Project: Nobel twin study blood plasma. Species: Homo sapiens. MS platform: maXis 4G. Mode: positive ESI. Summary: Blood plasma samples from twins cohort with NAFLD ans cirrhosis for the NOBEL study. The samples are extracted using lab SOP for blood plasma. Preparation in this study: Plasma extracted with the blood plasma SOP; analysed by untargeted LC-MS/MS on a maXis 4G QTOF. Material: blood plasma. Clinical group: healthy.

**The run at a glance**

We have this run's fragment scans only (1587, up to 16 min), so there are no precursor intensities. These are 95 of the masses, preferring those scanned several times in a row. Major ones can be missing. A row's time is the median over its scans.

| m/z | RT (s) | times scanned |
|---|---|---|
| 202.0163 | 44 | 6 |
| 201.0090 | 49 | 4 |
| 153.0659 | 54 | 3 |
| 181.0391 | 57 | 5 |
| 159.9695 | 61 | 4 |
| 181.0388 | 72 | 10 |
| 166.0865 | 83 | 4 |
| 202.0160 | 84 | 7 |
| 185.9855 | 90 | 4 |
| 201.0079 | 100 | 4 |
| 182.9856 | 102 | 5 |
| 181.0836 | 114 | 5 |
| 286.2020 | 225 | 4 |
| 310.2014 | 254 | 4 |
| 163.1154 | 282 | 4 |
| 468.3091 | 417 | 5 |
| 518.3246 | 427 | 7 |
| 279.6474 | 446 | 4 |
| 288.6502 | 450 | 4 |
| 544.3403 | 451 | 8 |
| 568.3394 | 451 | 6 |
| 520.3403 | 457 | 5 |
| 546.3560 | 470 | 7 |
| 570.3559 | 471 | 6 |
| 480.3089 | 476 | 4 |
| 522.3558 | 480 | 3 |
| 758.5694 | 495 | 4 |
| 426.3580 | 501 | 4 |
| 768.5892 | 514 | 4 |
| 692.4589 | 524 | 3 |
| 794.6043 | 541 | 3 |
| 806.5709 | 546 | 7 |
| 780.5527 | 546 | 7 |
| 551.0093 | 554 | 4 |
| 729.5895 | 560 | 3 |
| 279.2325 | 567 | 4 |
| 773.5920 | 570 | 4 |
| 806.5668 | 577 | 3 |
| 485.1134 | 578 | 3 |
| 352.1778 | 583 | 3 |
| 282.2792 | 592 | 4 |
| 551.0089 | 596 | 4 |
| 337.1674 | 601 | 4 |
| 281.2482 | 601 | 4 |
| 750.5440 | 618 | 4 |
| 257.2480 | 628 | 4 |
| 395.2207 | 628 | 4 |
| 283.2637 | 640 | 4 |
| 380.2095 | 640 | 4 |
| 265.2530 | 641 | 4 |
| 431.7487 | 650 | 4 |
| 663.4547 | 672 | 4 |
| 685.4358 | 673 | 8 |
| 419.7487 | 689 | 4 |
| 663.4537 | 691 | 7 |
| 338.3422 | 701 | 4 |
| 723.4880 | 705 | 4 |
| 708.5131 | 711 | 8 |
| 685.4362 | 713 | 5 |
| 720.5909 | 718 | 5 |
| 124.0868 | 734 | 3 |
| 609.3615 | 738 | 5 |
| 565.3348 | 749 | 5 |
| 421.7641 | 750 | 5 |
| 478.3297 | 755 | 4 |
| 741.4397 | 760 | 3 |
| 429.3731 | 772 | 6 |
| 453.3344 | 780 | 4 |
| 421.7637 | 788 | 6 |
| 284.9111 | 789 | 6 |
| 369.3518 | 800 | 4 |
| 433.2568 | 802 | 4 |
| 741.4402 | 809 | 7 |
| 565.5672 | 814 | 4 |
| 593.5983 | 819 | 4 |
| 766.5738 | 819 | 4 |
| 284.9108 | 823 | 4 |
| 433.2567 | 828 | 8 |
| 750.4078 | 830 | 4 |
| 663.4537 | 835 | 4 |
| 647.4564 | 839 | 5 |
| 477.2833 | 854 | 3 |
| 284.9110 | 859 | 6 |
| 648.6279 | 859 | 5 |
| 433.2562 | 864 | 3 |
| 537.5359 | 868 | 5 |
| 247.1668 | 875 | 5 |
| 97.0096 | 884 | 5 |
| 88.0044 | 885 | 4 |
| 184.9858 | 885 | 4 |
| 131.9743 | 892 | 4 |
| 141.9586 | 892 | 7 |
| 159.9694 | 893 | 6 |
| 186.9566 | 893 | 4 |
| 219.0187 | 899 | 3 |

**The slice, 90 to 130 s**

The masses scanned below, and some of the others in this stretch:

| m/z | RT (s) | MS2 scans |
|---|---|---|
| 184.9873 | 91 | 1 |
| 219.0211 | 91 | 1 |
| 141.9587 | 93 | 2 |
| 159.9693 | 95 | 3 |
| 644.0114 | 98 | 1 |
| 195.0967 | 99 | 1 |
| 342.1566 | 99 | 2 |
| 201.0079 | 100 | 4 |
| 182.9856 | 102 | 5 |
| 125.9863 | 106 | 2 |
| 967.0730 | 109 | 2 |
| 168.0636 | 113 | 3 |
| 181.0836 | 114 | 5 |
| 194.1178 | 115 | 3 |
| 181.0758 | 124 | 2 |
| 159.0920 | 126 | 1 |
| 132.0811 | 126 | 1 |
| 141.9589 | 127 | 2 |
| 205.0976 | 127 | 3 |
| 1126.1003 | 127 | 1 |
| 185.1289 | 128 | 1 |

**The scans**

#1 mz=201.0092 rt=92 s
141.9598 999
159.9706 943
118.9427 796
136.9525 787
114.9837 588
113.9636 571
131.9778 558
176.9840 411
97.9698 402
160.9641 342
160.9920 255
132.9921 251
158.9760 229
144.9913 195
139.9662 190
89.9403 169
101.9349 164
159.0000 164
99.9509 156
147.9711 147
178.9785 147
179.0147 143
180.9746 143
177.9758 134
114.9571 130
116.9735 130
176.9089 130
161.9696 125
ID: Likely inorganic or metal-containing ion. Estimated probability 0.65.

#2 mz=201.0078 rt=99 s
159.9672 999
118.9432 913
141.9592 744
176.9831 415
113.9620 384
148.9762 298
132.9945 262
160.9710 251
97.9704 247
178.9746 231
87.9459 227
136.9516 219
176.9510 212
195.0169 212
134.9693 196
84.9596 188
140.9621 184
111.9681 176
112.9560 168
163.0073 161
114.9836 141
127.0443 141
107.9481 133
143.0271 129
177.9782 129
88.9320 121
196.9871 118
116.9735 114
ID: Likely inorganic or metal-containing ion. Estimated probability 0.65.

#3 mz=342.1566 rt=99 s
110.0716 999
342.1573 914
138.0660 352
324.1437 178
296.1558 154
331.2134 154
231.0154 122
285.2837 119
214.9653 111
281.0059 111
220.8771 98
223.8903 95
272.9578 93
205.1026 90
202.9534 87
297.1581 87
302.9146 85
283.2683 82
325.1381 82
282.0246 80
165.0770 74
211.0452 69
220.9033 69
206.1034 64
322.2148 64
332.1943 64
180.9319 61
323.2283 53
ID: Composition C17H20N5O3+; not identified further. Estimated probability 0.99. Class: Carboxylic acids and derivatives.
Peaks: m/z 342.1573 C17H20N5O3+ precursor; m/z 206.1034 C9H12N5O+; m/z 165.0770 C7H9N4O+; m/z 138.0660 C6H8N3O+; m/z 110.0716 C5H8N3+

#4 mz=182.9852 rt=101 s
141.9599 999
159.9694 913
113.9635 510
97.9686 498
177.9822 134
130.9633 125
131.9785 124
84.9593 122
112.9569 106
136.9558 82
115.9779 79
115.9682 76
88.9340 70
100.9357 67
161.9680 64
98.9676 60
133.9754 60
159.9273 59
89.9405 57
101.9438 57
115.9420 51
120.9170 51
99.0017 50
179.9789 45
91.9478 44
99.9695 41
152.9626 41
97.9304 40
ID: Likely inorganic or metal-containing ion. Estimated probability 0.80.

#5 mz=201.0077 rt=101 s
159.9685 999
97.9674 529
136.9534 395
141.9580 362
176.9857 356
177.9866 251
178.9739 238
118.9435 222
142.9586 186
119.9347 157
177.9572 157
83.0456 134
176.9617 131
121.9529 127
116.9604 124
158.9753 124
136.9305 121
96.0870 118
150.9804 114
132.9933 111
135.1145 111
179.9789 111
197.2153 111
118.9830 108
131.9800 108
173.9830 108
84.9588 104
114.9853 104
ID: Likely inorganic or metal-containing ion. Estimated probability 0.65.

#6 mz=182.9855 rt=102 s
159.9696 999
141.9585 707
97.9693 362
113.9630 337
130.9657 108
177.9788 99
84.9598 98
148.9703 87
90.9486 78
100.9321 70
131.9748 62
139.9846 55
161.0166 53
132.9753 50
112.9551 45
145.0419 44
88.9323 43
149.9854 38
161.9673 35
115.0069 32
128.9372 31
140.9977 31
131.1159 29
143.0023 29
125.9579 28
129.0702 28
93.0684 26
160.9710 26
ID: Likely inorganic or metal-containing ion. Estimated probability 0.80.

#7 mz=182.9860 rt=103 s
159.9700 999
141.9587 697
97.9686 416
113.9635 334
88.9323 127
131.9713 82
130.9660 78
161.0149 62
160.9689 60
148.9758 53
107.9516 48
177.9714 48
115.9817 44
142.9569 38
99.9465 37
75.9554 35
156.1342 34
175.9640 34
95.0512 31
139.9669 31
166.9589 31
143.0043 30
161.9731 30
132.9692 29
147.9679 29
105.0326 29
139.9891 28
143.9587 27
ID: Likely inorganic or metal-containing ion. Estimated probability 0.80.

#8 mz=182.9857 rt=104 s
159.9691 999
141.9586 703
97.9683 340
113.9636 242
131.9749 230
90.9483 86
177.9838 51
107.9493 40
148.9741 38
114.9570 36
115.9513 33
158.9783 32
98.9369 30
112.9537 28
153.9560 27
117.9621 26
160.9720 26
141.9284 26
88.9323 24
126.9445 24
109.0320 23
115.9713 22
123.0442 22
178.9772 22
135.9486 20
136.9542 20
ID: Likely inorganic or metal-containing ion. Estimated probability 0.80.

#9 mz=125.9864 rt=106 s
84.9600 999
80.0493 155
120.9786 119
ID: Reads as calcium adduct ion (CaC3H4NO2+). A better scan would help confirm this. Estimated probability 0.88.

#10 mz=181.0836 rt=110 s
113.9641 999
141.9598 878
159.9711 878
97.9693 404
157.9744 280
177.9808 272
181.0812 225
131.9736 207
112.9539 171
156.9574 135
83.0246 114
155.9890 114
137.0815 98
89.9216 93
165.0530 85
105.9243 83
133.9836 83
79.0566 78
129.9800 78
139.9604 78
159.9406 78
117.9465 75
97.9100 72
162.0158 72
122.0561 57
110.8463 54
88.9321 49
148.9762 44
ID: Likely inorganic or metal-containing ion. Estimated probability 0.80.

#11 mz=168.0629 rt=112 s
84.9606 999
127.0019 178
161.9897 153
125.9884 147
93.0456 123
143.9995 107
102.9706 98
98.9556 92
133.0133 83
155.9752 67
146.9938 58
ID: Best ion formula, uncertain: C6H11NNaO3+. Another ion of the same compound would help confirm this. Much of the strong signal is not assigned to this ion.

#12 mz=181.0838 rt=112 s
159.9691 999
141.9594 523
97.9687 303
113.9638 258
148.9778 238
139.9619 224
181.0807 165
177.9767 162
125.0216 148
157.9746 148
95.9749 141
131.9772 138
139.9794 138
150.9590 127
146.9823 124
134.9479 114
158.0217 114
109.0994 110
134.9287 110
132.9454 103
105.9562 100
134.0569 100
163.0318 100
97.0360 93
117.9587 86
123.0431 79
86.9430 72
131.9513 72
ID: Likely inorganic or metal-containing ion. Estimated probability 0.80.

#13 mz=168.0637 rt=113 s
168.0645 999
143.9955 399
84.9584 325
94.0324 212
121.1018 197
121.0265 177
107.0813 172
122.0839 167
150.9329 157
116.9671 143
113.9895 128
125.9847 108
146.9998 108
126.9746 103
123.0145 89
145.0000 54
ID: Unknown.

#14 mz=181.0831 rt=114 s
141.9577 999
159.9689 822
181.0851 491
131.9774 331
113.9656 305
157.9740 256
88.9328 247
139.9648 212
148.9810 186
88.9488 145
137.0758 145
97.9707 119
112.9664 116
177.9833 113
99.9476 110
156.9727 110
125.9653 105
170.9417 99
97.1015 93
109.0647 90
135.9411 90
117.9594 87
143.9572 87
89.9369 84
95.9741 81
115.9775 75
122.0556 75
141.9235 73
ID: Likely inorganic or metal-containing ion. Estimated probability 0.80.

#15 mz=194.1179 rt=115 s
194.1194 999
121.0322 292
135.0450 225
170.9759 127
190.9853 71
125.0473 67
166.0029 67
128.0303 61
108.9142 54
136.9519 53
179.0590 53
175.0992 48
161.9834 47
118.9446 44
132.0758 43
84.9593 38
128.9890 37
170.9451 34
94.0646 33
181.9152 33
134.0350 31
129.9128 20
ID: Mass differences fit C3H9N to 135.0450.

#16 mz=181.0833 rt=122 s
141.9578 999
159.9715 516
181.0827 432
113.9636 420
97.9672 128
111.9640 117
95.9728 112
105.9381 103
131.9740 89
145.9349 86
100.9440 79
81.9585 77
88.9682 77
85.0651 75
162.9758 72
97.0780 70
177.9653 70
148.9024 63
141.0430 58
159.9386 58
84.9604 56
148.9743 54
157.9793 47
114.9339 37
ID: Likely inorganic or metal-containing ion. Estimated probability 0.80.

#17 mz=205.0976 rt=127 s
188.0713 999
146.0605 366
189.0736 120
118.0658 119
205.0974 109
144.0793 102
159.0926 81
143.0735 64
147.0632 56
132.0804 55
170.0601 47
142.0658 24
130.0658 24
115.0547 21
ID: [M+H]+ of Tryptophan (C11H12N2O2); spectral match. NC(Cc1c[nH]c2ccccc12)C(=O)O The isomer O=C(O)CNCc1c[nH]c2ccccc12 fits about as well. Belongs to Organoheterocyclic compounds / Indoles and derivatives.
Peaks: m/z 205.0974 C11H13N2O2+ precursor; m/z 188.0713 C11H10NO2+; m/z 170.0601 C11H8NO+; m/z 159.0926 C10H11N2+; m/z 146.0605 C9H8NO+; m/z 142.0658 C10H8N+; m/z 132.0804 C9H10N+; m/z 130.0658 C9H8N+; m/z 118.0658 C8H8N+; m/z 115.0547 C9H7+

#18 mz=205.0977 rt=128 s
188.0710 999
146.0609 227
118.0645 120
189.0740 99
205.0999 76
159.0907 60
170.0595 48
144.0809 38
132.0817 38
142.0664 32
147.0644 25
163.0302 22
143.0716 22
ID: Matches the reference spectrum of Tryptophan. Formula C11H12N2O2, ion [M+H]+, structure NC(Cc1c[nH]c2ccccc12)C(=O)O. The isomer O=C(O)CNCc1c[nH]c2ccccc12 fits about as well. (Organoheterocyclic compounds > Indoles and derivatives).
Peaks: m/z 188.0710 C11H10NO2+; m/z 170.0595 C11H8NO+; m/z 146.0609 C9H8NO+; m/z 144.0809 C10H10N+; m/z 132.0817 C9H10N+; m/z 118.0645 C8H8N+

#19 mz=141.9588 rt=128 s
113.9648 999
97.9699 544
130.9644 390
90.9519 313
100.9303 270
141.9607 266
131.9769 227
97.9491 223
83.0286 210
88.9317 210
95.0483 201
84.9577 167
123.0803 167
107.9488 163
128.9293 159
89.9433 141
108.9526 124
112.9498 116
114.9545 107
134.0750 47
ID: Likely inorganic or metal-containing ion. Estimated probability 0.80.

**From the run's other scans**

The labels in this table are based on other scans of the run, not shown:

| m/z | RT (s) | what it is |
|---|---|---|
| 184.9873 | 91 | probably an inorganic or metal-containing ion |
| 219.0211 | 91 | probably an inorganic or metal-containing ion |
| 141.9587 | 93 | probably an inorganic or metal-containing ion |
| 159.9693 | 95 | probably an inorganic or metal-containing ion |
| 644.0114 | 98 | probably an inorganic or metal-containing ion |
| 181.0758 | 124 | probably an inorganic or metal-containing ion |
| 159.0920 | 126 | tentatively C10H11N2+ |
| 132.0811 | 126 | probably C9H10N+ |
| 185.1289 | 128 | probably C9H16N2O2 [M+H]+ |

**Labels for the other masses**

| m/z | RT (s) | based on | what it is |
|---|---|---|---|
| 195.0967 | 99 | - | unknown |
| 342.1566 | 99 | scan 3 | C17H20N5O3+ |
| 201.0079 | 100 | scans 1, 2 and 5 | probably an inorganic or metal-containing ion |
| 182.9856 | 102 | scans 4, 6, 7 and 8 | probably an inorganic or metal-containing ion |
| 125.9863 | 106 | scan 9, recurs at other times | probably a calcium adduct ion (perhaps background, or a peak's tail) |
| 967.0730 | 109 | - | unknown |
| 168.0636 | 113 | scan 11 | tentatively C6H11NNaO3+ (the spectrum may be mixed) |
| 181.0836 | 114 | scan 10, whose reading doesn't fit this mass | unknown |
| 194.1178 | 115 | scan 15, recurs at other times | unknown (perhaps background, or a peak's tail) |
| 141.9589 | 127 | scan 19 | probably an inorganic or metal-containing ion |
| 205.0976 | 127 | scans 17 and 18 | putatively Tryptophan or an isomer, C11H12N2O2 [M+H]+ |
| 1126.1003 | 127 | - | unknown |